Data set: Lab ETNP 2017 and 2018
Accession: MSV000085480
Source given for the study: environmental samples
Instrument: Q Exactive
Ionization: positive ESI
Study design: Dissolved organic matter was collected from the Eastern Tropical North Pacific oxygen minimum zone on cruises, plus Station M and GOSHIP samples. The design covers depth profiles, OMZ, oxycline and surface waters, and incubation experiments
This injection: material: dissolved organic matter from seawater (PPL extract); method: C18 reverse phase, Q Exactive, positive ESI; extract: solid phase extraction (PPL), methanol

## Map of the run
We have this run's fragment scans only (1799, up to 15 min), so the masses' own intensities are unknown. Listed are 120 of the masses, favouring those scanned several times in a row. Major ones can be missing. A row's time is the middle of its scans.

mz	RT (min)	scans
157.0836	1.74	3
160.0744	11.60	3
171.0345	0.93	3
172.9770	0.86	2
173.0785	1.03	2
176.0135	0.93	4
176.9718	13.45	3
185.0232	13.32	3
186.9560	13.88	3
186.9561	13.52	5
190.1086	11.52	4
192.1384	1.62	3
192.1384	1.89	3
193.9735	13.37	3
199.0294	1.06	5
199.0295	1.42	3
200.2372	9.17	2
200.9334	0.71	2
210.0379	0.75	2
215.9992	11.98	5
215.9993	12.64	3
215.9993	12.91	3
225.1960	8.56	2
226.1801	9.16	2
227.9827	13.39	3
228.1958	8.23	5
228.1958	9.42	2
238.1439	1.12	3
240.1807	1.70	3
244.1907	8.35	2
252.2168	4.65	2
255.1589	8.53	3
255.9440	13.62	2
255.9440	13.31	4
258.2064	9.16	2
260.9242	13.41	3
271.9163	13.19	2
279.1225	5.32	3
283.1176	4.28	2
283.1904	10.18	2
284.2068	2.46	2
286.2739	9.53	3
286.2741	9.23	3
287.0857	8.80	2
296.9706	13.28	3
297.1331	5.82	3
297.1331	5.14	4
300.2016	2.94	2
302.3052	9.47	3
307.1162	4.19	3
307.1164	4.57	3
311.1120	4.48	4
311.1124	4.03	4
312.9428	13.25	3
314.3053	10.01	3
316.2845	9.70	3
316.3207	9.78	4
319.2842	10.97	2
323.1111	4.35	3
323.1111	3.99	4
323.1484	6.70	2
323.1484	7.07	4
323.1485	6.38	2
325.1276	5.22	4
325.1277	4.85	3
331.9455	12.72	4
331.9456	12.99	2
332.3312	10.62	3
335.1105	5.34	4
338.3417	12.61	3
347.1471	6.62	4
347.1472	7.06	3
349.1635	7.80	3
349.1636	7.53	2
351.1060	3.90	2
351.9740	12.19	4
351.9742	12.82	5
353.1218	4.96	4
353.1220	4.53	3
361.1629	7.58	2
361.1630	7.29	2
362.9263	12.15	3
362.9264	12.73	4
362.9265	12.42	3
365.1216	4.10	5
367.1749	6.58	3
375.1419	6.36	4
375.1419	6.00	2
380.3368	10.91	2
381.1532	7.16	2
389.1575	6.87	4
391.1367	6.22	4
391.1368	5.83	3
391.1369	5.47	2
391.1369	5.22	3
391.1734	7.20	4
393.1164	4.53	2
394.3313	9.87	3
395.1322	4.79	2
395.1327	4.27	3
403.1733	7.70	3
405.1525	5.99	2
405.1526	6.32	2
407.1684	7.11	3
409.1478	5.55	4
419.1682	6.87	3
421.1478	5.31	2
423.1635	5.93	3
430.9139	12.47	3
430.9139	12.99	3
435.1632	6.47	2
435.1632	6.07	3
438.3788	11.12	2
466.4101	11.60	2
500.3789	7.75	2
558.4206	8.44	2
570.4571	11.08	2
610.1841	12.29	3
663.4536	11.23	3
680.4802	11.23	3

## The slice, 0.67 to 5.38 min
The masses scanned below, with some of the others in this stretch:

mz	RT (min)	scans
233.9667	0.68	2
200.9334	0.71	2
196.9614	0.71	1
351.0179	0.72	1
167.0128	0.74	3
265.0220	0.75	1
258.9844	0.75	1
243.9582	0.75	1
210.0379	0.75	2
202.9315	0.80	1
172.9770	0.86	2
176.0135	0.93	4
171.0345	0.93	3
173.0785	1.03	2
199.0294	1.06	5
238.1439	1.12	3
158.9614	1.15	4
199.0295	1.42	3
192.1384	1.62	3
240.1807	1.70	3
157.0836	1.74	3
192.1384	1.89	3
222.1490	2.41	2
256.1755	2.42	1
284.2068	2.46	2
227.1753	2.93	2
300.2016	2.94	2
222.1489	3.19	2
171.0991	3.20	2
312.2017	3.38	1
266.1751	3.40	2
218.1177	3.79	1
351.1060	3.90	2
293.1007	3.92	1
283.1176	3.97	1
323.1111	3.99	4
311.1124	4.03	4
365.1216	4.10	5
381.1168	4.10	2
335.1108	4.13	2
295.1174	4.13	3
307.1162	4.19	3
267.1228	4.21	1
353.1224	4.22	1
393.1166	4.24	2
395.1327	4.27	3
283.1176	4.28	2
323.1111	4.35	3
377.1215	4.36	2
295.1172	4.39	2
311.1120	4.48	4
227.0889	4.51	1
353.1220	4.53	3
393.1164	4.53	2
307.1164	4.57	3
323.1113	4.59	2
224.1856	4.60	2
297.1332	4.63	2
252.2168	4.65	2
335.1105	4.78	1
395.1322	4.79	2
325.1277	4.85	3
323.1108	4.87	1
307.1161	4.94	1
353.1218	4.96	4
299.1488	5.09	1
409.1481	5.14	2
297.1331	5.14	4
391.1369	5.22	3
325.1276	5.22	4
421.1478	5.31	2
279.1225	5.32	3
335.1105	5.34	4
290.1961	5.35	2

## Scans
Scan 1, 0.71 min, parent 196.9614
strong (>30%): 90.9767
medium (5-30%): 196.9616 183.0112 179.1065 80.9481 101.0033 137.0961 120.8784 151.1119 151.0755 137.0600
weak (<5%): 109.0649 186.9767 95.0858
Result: Likely inorganic or metal-containing ion. A better scan would help confirm this. (p = 0.78)

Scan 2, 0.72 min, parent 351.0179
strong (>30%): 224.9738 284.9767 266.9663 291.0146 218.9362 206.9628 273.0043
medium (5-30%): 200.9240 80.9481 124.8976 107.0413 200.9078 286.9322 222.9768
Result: Likely inorganic or metal-containing ion. (p = 0.80)

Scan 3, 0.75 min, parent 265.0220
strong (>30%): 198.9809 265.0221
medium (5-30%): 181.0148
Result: Likely inorganic or metal-containing ion. (p = 0.80)

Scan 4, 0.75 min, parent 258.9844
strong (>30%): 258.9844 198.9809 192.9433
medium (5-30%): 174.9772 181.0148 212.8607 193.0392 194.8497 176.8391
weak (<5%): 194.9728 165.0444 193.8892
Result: Likely inorganic or metal-containing ion. (p = 0.80)

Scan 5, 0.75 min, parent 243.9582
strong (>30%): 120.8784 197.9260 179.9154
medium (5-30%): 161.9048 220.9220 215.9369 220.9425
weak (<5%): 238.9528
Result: Likely inorganic or metal-containing ion. (p = 0.80)

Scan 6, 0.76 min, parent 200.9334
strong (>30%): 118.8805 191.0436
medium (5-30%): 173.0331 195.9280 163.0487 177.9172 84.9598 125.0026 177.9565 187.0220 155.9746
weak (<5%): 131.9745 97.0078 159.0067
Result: Likely inorganic or metal-containing ion. A better scan would help confirm this. (p = 0.78)

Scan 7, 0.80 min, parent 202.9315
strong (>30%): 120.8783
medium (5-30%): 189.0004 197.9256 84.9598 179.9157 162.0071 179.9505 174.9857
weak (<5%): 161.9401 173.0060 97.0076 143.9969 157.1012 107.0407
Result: Likely inorganic or metal-containing ion. A better scan would help confirm this. (p = 0.78)

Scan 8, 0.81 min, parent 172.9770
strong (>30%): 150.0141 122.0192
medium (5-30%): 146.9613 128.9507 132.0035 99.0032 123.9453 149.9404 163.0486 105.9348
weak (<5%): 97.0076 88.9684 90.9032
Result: Likely inorganic or metal-containing ion. (p = 0.80)

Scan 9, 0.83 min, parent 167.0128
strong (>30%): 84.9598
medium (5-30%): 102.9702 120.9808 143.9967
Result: Likely inorganic or metal-containing ion. (p = 0.80)

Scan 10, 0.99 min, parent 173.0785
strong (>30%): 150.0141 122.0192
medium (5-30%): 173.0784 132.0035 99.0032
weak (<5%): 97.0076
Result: Ion formula probably C6H14NaO4+. A better scan would help confirm this. Much of the strong signal is not assigned to this ion.

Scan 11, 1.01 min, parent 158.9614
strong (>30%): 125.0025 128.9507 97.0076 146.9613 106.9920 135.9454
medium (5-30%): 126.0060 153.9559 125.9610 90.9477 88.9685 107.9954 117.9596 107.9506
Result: Likely salt cluster ion. (p = 0.97)

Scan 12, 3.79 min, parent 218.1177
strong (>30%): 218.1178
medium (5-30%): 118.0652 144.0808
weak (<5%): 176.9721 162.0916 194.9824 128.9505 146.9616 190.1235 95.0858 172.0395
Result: Likely formula C13H15NO2 ([M+H]+, ion C13H16NO2+). (p = 0.76).
Annotated peaks:
118.0652: C8H8N+
144.0808: C10H10N+ loss of C3H6O2
162.0916: C10H12NO+ loss of C3H4O
218.1178: C13H16NO2+ precursor

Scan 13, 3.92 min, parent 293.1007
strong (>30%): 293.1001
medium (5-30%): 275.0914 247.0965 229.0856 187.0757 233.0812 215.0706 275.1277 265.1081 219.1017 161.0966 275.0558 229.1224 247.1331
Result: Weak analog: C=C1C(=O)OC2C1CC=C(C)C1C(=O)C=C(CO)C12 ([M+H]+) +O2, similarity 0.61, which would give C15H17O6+. Neutral losses: H2O to 275.0914, CH2O2 to 247.0965, CH2O2 + H2O to 229.0856.

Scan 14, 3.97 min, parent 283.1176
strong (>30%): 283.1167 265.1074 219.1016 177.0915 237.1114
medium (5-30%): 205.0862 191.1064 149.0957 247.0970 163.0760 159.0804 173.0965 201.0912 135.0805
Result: [M+H]+ of C14H18O6; a weak lead is CC1CCC2C(=O)C(=O)OC3OC4(C)CCC1C32OO4 or something close to it. (p = 0.51).
Annotated peaks:
135.0805: C9H11O+
149.0957: C10H13O+
159.0804: C11H11O+
163.0760: C10H11O2+
173.0965: C12H13O+
177.0915: C11H13O2+
191.1064: C12H15O2+ loss of C2H4O4
201.0912: C13H13O2+
205.0862: C12H13O3+ loss of C2H6O3
219.1016: C13H15O3+ loss of CH2O2 + H2O
237.1114: C13H17O4+ loss of CH2O2
247.0970: C14H15O4+ loss of 2 H2O
265.1074: C14H17O5+ loss of H2O
283.1167: C14H19O6+ precursor
Possible structures for C14H18O6 [M+H]+ (probability):
CC1CCC2C(=O)C(=O)OC3OC4(C)CCC1C32OO4: 0.21
not listed: 0.79

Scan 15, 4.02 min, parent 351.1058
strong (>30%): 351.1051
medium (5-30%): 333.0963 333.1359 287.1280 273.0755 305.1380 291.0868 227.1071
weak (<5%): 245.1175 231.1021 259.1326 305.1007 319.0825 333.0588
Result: Neutral losses: H2O to 333.0963, CH2O2 to 305.1007.

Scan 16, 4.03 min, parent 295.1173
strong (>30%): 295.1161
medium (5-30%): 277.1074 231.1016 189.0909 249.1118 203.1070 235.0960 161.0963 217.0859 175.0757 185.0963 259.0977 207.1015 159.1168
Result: Likely formula C15H18O6 ([M+H]+, ion C15H19O6+). (p = 0.91).
Annotated peaks:
159.1168: C12H15+
161.0963: C11H13O+
175.0757: C11H11O2+
185.0963: C13H13O+
189.0909: C12H13O2+
203.1070: C13H15O2+ loss of C2H4O4
207.1015: C12H15O3+ loss of C3H4O3
217.0859: C13H13O3+ loss of C2H6O3
231.1016: C14H15O3+ loss of CH2O2 + H2O
235.0960: C13H15O4+ loss of C2H4O2
249.1118: C14H17O4+ loss of CH2O2
277.1074: C15H17O5+ loss of H2O
295.1161: C15H19O6+ precursor
Possible structures for C15H18O6 [M+H]+ (probability):
Merrilactone A, CC12OC3C4(C)C(=O)OCC4(C)C4(CC1O)OC(=O)CC324: 0.10
not listed: 0.90

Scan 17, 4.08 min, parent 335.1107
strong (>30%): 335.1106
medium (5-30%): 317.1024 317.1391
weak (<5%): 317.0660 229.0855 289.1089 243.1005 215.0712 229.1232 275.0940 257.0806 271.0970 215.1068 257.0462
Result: Unassigned.

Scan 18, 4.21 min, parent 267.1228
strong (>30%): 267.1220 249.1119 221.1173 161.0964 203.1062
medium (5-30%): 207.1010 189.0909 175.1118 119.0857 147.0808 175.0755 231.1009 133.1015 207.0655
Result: Ion formula C14H19O5+; adduct and structure open. (p = 0.99).
Annotated peaks:
119.0857: C9H11+
133.1015: C10H13+
147.0808: C10H11O+
161.0964: C11H13O+
175.0755: C11H11O2+ loss of C3H8O3
175.1118: C12H15O+ loss of C2H4O4
189.0909: C12H13O2+ loss of C2H6O3
203.1062: C13H15O2+ loss of CH2O2 + H2O
207.0655: C11H11O4+ loss of C3H8O
207.1010: C12H15O3+ loss of C2H4O2
221.1173: C13H17O3+ loss of CH2O2
231.1009: C14H15O3+ loss of 2 H2O
249.1119: C14H17O4+ loss of H2O
267.1220: C14H19O5+ precursor

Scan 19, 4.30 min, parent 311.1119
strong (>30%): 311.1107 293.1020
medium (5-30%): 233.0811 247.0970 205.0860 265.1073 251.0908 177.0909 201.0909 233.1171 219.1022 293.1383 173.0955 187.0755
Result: Likely formula C15H18O7 ([M+H]+, ion C15H19O7+). (p = 0.75).
Annotated peaks:
173.0955: C12H13O+
177.0909: C11H13O2+
187.0755: C12H11O2+
201.0909: C13H13O2+
205.0860: C12H13O3+
219.1022: C13H15O3+ loss of C2H4O4
233.0811: C13H13O4+ loss of C2H6O3
233.1171: C14H17O3+ loss of CH2O4
247.0970: C14H15O4+ loss of CH2O2 + H2O
251.0908: C13H15O5+ loss of C2H4O2
265.1073: C14H17O5+ loss of CH2O2
293.1020: C15H17O6+ loss of H2O
311.1107: C15H19O7+ precursor

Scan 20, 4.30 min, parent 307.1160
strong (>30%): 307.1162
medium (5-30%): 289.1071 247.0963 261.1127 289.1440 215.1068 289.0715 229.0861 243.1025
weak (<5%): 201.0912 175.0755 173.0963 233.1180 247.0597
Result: Ion formula probably C14H20NaO6+. This ion alone may not settle the call. (p = 0.87).
Annotated peaks:
173.0963: C12H13O+
175.0755: C11H11O2+
201.0912: C13H13O2+
215.1068: C14H15O2+
229.0861: C14H13O3+
233.1180: C14H17O3+
247.0963: C14H15O4+
307.1162: C14H20NaO6+ precursor

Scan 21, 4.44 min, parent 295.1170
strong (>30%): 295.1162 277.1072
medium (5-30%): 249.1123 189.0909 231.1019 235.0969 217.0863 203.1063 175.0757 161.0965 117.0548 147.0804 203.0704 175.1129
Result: Likely formula C15H18O6 ([M+H]+, ion C15H19O6+). (p = 0.89).
Annotated peaks:
117.0548: C5H9O3+
147.0804: C10H11O+
161.0965: C11H13O+
175.0757: C11H11O2+
189.0909: C12H13O2+
203.0704: C12H11O3+ loss of C3H8O3
203.1063: C13H15O2+ loss of C2H4O4
217.0863: C13H13O3+ loss of C2H6O3
231.1019: C14H15O3+ loss of CH2O2 + H2O
235.0969: C13H15O4+ loss of C2H4O2
249.1123: C14H17O4+ loss of CH2O2
277.1072: C15H17O5+ loss of H2O
295.1162: C15H19O6+ precursor
Possible structures for C15H18O6 [M+H]+ (probability):
Merrilactone A, CC12OC3C4(C)C(=O)OCC4(C)C4(CC1O)OC(=O)CC324: 0.10
not listed: 0.90

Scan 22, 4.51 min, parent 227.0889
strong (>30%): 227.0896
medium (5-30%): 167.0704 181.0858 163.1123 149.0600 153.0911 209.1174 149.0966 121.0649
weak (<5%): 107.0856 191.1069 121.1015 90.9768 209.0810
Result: Ion formula probably C9H16NaO5+. This spectrum alone may not be enough to confirm it. (p = 0.74).
Annotated peaks:
107.0856: C8H11+
121.0649: C8H9O+
149.0600: C9H9O2+
153.0911: C9H13O2+
167.0704: C9H11O3+
227.0896: C9H16NaO5+ precursor

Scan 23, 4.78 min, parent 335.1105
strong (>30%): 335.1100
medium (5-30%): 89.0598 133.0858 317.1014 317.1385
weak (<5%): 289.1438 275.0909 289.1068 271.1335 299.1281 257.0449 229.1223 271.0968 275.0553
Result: By mass alone: 133.0858 C6H13O3+, 89.0598 C4H9O2+. Commonly read as 133.0858 (polyethylene glycol unit), 89.0598 (polyethylene glycol unit), though other structures fit.

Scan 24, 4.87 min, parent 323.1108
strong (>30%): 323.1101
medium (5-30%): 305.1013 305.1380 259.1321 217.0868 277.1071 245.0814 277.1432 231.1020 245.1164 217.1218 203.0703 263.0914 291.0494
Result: Ion formula probably C14H20NaO7+. This ion alone may not settle the call.

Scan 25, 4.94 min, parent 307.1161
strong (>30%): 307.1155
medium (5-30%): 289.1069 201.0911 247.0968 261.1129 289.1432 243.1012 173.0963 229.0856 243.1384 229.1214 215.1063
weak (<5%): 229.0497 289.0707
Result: Neutral losses: CH2O2 + H2O to 243.1012.

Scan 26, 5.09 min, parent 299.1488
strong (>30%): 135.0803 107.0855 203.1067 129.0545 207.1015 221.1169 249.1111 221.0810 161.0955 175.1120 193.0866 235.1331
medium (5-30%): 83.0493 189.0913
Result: Likely formula C15H22O6 ([M+H]+, ion C15H23O6+). (p = 0.78).
Annotated peaks:
83.0493: C5H7O+
107.0855: C8H11+
129.0545: C6H9O3+
135.0803: C9H11O+
161.0955: C11H13O+
175.1120: C12H15O+
189.0913: C12H13O2+
193.0866: C11H13O3+
203.1067: C13H15O2+
207.1015: C12H15O3+ loss of C3H8O3
221.0810: C12H13O4+
221.1169: C13H17O3+ loss of C2H6O3
235.1331: C14H19O3+ loss of CH2O2 + H2O

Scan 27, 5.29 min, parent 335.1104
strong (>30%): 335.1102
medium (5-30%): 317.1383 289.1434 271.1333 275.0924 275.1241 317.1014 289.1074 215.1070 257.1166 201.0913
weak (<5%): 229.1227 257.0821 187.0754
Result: Probably not a sample metabolite as such: calcium adduct ion, CaC15H23N2O2S+. (p = 0.60)

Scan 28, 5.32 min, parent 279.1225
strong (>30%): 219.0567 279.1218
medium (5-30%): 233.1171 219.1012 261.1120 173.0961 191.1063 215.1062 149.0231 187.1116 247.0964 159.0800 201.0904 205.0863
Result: Ion formula C15H19O5+; adduct and structure open. (p = 1.00).
Annotated peaks:
149.0231: C8H5O3+
159.0800: C11H11O+
173.0961: C12H13O+
187.1116: C13H15O+ loss of C2H4O4
191.1063: C12H15O2+ loss of C3H4O3
201.0904: C13H13O2+ loss of C2H6O3
205.0863: C12H13O3+ loss of C3H6O2
215.1062: C14H15O2+ loss of CH2O2 + H2O
219.1012: C13H15O3+ loss of C2H4O2
233.1171: C14H17O3+ loss of CH2O2
247.0964: C14H15O4+ loss of CH4O
261.1120: C15H17O4+ loss of H2O
279.1218: C15H19O5+ precursor

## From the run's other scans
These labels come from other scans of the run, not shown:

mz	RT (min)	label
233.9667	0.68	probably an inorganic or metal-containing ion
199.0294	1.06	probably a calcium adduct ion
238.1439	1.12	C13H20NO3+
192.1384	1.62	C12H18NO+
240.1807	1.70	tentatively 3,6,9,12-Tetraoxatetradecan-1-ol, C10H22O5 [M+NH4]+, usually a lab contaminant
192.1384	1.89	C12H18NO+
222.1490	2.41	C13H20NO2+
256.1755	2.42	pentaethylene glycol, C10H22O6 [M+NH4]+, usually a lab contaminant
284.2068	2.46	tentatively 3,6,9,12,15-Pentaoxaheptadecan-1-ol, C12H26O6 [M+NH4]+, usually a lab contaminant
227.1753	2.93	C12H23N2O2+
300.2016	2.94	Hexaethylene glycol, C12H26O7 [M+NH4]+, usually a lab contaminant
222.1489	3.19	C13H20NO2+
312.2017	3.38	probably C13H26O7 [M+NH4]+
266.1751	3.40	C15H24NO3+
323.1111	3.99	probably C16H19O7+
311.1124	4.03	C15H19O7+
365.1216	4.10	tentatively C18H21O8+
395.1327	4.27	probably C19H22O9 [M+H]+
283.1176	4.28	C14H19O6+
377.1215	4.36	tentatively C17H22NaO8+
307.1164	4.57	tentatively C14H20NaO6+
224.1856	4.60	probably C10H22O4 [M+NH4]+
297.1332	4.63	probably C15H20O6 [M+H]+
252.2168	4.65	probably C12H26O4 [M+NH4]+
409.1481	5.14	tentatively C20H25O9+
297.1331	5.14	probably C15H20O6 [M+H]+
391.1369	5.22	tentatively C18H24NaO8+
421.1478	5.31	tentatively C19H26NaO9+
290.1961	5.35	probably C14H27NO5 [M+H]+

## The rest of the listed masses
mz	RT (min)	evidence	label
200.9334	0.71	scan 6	probably an inorganic or metal-containing ion
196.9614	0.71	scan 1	probably an inorganic or metal-containing ion
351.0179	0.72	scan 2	probably an inorganic or metal-containing ion
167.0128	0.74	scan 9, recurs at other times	probably an inorganic or metal-containing ion (perhaps background, or a peak's tail)
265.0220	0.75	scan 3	probably an inorganic or metal-containing ion
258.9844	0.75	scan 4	probably an inorganic or metal-containing ion
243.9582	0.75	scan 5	probably an inorganic or metal-containing ion
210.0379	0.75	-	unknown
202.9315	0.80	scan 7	probably an inorganic or metal-containing ion
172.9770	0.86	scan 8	probably an inorganic or metal-containing ion
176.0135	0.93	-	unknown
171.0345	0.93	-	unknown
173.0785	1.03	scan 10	tentatively C6H14NaO4+ (the spectrum may be mixed)
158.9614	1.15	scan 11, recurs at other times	probably a salt cluster ion (perhaps background, or a peak's tail)
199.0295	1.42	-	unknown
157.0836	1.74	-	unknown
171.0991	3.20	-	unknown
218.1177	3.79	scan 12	probably C13H15NO2 [M+H]+
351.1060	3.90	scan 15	unknown
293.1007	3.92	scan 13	unknown
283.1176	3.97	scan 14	tentatively CC1CCC2C(=O)C(=O)OC3OC4(C)CCC1C32OO4 or an isomer, C14H18O6 [M+H]+
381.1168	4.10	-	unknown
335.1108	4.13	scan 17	unknown
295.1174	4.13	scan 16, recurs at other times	probably C15H18O6 [M+H]+ (perhaps background, or a peak's tail)
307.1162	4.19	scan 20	tentatively C14H20NaO6+
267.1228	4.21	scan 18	C14H19O5+
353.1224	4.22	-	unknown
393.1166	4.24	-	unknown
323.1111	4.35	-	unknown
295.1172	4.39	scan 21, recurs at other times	probably C15H18O6 [M+H]+ (perhaps background, or a peak's tail)
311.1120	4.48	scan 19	probably C15H18O7 [M+H]+
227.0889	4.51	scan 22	tentatively C9H16NaO5+
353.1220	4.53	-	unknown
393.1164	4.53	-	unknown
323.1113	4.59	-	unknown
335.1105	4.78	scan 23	unknown
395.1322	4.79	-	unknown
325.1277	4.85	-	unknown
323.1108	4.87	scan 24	tentatively C14H20NaO7+
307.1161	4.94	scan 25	unknown
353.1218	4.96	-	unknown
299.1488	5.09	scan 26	probably C15H22O6 [M+H]+
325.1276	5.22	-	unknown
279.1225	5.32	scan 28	C15H19O5+
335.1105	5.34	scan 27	probably a calcium adduct ion